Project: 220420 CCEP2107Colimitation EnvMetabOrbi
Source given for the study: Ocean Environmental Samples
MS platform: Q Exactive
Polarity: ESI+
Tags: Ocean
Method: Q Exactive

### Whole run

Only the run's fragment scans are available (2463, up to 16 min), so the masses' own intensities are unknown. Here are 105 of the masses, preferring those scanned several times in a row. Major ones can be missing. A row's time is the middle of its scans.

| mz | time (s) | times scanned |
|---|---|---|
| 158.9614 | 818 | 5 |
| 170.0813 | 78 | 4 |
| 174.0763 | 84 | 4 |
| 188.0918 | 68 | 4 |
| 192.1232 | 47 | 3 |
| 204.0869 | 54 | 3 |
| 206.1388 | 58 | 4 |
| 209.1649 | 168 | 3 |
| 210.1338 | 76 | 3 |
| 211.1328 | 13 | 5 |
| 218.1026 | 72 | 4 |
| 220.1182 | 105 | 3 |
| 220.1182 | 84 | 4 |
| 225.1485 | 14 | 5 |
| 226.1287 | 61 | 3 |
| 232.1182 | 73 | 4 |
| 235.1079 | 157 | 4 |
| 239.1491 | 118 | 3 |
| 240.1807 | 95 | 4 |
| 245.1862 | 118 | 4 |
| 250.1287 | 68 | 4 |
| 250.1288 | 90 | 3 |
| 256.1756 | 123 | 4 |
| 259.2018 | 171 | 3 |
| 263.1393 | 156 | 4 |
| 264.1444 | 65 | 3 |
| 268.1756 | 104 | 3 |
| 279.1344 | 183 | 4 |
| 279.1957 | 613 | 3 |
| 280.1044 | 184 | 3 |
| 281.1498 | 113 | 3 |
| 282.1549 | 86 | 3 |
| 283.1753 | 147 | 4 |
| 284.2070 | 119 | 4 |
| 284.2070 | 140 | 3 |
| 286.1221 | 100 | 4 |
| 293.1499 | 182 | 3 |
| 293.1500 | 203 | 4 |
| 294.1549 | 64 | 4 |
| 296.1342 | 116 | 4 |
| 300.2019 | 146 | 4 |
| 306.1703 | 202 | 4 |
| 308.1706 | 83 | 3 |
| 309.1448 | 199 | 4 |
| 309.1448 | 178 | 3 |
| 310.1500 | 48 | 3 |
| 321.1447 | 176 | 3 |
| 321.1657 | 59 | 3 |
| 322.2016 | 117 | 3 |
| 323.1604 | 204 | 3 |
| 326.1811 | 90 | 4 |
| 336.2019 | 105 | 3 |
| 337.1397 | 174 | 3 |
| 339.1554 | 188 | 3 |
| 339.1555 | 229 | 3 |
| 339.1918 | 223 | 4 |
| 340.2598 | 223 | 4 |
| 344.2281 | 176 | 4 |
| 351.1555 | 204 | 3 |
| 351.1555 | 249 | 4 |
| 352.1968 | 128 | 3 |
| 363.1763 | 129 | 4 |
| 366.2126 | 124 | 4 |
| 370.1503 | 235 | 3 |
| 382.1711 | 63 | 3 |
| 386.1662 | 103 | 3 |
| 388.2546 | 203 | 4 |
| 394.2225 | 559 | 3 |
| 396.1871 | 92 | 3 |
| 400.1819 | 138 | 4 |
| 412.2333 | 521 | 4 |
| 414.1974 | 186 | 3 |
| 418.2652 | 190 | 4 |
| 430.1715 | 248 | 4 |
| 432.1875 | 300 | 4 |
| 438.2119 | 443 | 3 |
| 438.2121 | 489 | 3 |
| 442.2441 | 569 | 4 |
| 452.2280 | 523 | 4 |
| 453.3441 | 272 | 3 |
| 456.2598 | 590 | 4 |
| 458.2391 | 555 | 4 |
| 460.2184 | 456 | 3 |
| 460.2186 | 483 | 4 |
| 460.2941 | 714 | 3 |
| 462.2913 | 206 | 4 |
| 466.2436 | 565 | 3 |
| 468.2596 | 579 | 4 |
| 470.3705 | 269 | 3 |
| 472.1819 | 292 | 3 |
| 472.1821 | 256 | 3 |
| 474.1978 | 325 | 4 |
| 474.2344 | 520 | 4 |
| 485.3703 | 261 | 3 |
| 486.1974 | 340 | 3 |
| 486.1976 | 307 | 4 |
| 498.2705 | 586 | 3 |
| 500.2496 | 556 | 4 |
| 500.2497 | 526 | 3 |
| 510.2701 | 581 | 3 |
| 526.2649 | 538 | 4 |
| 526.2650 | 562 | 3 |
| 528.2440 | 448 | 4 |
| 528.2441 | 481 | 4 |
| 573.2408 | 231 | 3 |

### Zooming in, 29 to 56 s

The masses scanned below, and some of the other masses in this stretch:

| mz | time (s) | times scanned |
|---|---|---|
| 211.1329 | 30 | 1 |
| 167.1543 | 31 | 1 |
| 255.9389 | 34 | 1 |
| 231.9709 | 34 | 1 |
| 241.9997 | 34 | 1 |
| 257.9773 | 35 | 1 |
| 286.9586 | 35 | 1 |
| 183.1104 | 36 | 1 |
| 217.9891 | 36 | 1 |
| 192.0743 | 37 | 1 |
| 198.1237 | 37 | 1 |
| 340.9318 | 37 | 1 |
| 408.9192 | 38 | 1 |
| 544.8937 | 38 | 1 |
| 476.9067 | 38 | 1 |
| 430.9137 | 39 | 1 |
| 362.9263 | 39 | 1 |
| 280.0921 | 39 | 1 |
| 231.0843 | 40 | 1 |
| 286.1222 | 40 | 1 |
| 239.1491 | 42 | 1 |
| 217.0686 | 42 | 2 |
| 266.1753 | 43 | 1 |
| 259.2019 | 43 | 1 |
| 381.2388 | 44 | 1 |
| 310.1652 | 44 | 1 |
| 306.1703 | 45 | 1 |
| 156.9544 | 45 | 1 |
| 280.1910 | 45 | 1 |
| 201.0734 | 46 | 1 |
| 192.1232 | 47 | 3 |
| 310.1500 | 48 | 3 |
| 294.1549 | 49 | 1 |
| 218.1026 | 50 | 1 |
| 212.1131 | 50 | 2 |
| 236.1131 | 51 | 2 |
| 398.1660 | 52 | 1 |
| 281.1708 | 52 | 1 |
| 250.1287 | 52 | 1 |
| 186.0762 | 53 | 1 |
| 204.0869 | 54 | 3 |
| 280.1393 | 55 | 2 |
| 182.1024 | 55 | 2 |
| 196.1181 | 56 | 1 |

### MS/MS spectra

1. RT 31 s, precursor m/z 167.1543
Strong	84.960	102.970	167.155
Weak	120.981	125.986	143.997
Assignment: Ion formula C10H19N2+; adduct and structure open. A better scan would help confirm this. Some main peaks are unassigned, so the spectrum may be mixed.

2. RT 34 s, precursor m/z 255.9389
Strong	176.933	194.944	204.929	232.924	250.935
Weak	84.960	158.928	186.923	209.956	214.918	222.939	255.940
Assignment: Likely inorganic or metal-containing ion. (p = 0.80)

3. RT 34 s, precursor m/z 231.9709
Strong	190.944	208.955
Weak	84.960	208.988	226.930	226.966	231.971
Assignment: Likely inorganic or metal-containing ion. (p = 0.80)

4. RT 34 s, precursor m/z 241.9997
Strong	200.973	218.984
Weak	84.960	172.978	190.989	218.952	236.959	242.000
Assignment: Likely inorganic or metal-containing ion. (p = 0.80)

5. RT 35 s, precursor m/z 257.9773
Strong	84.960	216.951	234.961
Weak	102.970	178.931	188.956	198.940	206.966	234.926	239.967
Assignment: Likely inorganic or metal-containing ion. (p = 0.80)

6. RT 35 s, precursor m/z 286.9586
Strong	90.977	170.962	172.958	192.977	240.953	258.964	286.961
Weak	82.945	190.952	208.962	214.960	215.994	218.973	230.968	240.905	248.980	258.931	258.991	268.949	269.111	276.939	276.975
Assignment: Likely inorganic or metal-containing ion. (p = 0.80)

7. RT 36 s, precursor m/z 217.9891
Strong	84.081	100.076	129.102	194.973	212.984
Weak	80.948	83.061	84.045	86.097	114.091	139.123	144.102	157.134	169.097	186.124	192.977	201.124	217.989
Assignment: Likely inorganic or metal-containing ion. A better scan would help confirm this. (p = 0.78)

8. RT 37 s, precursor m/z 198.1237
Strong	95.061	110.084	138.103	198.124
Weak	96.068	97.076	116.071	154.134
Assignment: Ion formula C9H16N3O2+; adduct and structure open. (p = 0.99). Likely class: Carboxylic acids and derivatives.
Peaks:
  95.061 = C5H7N2+
  97.076 = C5H9N2+
  116.071 = C5H10NO2+
  138.103 = C7H12N3+
  154.134 = C8H16N3+
  198.124 = C9H16N3O2+ (precursor)

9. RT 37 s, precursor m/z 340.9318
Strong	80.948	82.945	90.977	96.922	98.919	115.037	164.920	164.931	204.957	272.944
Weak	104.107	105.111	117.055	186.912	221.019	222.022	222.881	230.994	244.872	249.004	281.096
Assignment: Likely inorganic or metal-containing ion. (p = 0.80)

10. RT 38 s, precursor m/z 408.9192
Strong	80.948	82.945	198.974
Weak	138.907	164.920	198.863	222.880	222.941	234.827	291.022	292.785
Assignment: Likely inorganic or metal-containing ion. (p = 0.80)

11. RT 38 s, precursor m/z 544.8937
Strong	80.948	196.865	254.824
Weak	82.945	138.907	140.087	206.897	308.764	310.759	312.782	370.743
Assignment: Likely inorganic or metal-containing ion. (p = 0.80)

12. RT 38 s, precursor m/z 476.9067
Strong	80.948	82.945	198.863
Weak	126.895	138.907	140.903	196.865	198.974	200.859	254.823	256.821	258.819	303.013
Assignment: Likely inorganic or metal-containing ion. (p = 0.80)

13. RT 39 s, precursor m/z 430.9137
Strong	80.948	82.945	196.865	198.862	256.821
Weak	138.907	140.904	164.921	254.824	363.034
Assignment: Likely salt cluster ion. (p = 0.80)

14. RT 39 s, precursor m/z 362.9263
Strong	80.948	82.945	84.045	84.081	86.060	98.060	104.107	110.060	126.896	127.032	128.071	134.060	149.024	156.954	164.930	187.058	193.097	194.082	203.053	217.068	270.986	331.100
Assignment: Likely salt cluster ion. A better scan would help confirm this. (p = 0.78)

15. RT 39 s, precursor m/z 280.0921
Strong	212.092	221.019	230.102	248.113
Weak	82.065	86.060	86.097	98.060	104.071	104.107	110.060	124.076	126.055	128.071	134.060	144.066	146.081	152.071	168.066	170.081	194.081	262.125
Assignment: Ion formula C8H20NNaO6P+; adduct and structure open.

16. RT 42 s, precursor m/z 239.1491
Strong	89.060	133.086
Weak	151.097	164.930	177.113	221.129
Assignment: [M+H]+ of C10H22O6, probably pentaethylene glycol, OCCOCCOCCOCCOCCO. (p = 0.84). Likely class: Organooxygen compounds.
Peaks:
  89.060 = C4H9O2+ from *CCOCCO
  133.086 = C6H13O3+ from *CCOCCOCCO
Structure candidates for C10H22O6 [M+H]+, most likely first:
  pentaethylene glycol, OCCOCCOCCOCCOCCO (84%)
  none of these (16%)

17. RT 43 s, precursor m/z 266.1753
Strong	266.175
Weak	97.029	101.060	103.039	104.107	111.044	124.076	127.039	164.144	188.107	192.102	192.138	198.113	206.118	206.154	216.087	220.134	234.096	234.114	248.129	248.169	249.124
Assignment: Tentative composition C15H24NO3+. (p = 0.64).
Peaks:
  97.029 = C5H5O2+
  101.060 = C5H9O2+
  103.039 = C4H7O3+
  104.107 = C5H14NO+
  111.044 = C6H7O2+
  124.076 = C7H10NO+
  127.039 = C6H7O3+
  164.144 = C11H18N+
  188.107 = C12H14NO+
  192.102 = C11H14NO2+
  192.138 = C12H18NO+
  198.113 = C10H16NO3+
  206.118 = C12H16NO2+
  206.154 = C13H20NO+
  220.134 = C13H18NO2+
  266.175 = C15H24NO3+ (precursor)

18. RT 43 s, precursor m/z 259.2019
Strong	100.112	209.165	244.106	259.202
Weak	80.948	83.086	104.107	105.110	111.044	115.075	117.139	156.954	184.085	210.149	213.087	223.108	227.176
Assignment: C13H27N2O3+; most likely C13H26N2O3 as [M+H]+. No structure assigned. (p = 0.94). Likely class: Fatty Acyls.
Peaks:
  83.086 = C6H11+
  100.112 = C6H14N+
  104.107 = C5H14NO+
  111.044 = C6H7O2+
  117.139 = C6H17N2+
  209.165 = C12H21N2O+
  210.149 = C12H20NO2+
  227.176 = C12H23N2O2+
  259.202 = C13H27N2O3+ (precursor)
Structure candidates for C13H26N2O3 [M+H]+, most likely first:
  methyl 6-(6-aminohexylamino)-6-oxohexanoate, COC(=O)CCCCC(=O)NCCCCCCN (45%)
  7-(6-aminohexylamino)-7-oxoheptanoic acid, NCCCCCCNC(=O)CCCCCC(=O)O (18%)
  none of these (37%)

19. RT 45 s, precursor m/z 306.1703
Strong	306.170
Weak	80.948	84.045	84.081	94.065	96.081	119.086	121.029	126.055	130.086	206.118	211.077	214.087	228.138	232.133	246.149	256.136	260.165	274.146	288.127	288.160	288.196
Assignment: Ion formula C17H24NO4+; adduct and structure open. (p = 1.00).
Peaks:
  84.045 = C4H6NO+
  84.081 = C5H10N+
  94.065 = C6H8N+
  96.081 = C6H10N+
  119.086 = C9H11+
  121.029 = C7H5O2+
  126.055 = C6H8NO2+
  130.086 = C6H12NO2+
  206.118 = C12H16NO2+
  228.138 = C15H18NO+
  232.133 = C14H18NO2+
  246.149 = C15H20NO2+
  260.165 = C16H22NO2+
  288.160 = C17H22NO3+
  306.170 = C17H24NO4+ (precursor)

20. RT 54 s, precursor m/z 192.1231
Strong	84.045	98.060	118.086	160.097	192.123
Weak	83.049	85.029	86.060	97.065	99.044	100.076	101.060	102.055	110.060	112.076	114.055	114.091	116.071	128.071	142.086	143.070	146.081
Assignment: Ion formula C8H18NO4+; adduct and structure open. (p = 1.00). Likely class: Organooxygen compounds.
Peaks:
  83.049 = C5H7O+
  84.045 = C4H6NO+
  85.029 = C4H5O2+
  86.060 = C4H8NO+
  98.060 = C5H8NO+
  99.044 = C5H7O2+
  100.076 = C5H10NO+
  101.060 = C5H9O2+
  102.055 = C4H8NO2+
  110.060 = C6H8NO+
  114.091 = C6H12NO+
  118.086 = C5H12NO2+
  128.071 = C6H10NO2+
  142.086 = C7H12NO2+
  143.070 = C7H11O3+
  146.081 = C6H12NO3+
  160.097 = C7H14NO3+
  192.123 = C8H18NO4+ (precursor)

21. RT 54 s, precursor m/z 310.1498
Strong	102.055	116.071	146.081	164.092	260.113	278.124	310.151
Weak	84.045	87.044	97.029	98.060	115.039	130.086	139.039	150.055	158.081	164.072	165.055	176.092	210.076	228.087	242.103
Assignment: Ion formula C12H24NO8+; adduct and structure open. (p = 1.00). Likely class: Organooxygen compounds.
Peaks:
  84.045 = C4H6NO+
  87.044 = C4H7O2+
  97.029 = C5H5O2+
  98.060 = C5H8NO+
  102.055 = C4H8NO2+
  115.039 = C5H7O3+
  116.071 = C5H10NO2+
  130.086 = C6H12NO2+
  139.039 = C7H7O3+
  146.081 = C6H12NO3+
  150.055 = C8H8NO2+
  158.081 = C7H12NO3+
  164.072 = C9H10NO2+
  164.092 = C6H14NO4+
  165.055 = C9H9O3+
  176.092 = C7H14NO4+
  210.076 = C10H12NO4+
  228.087 = C10H14NO5+
  242.103 = C11H16NO5+
  260.113 = C11H18NO6+
  278.124 = C11H20NO7+
  310.151 = C12H24NO8+ (precursor)

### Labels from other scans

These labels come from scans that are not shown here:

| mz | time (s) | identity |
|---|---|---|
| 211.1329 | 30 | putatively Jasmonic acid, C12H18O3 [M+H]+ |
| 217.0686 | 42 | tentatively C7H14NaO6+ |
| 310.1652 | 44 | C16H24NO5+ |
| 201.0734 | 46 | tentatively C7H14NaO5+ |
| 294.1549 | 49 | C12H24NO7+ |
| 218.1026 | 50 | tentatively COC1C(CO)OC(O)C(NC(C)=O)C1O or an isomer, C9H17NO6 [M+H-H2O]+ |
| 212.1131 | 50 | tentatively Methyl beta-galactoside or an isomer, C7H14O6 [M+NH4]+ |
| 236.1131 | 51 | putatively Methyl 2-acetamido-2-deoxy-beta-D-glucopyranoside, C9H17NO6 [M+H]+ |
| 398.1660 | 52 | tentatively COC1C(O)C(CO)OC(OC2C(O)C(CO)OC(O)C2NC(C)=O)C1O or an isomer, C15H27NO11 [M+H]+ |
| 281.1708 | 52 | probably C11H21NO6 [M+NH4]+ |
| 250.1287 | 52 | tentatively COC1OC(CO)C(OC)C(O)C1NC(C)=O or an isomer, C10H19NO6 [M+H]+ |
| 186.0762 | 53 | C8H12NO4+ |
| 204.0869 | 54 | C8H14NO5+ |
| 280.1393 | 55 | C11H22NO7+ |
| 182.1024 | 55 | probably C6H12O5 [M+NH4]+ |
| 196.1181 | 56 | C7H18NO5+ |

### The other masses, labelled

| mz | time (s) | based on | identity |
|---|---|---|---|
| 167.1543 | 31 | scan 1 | probably C10H19N2+ (the spectrum may be mixed) |
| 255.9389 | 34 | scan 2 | probably an inorganic or metal-containing ion |
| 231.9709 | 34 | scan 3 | probably an inorganic or metal-containing ion |
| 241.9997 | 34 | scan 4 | probably an inorganic or metal-containing ion |
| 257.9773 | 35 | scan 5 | probably an inorganic or metal-containing ion |
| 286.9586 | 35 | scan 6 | probably an inorganic or metal-containing ion |
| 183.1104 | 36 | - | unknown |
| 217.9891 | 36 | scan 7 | probably an inorganic or metal-containing ion |
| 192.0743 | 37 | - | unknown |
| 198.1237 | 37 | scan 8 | C9H16N3O2+ |
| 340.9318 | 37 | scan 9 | probably an inorganic or metal-containing ion |
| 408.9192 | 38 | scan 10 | probably an inorganic or metal-containing ion |
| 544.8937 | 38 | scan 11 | probably an inorganic or metal-containing ion |
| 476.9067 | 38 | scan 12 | probably an inorganic or metal-containing ion |
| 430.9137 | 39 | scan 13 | probably a salt cluster ion |
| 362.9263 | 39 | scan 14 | probably a salt cluster ion |
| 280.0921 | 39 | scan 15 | probably C8H20NNaO6P+ |
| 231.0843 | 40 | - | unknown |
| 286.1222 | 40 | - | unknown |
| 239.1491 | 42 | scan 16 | likely pentaethylene glycol, C10H22O6 [M+H]+, usually a lab contaminant |
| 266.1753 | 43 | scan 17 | tentatively C15H24NO3+ |
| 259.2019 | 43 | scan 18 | probably C13H26N2O3 [M+H]+ |
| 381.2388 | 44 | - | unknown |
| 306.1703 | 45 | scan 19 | C17H24NO4+ |
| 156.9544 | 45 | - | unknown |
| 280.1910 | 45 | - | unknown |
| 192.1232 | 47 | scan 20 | C8H18NO4+ |
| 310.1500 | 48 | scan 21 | C12H24NO8+ |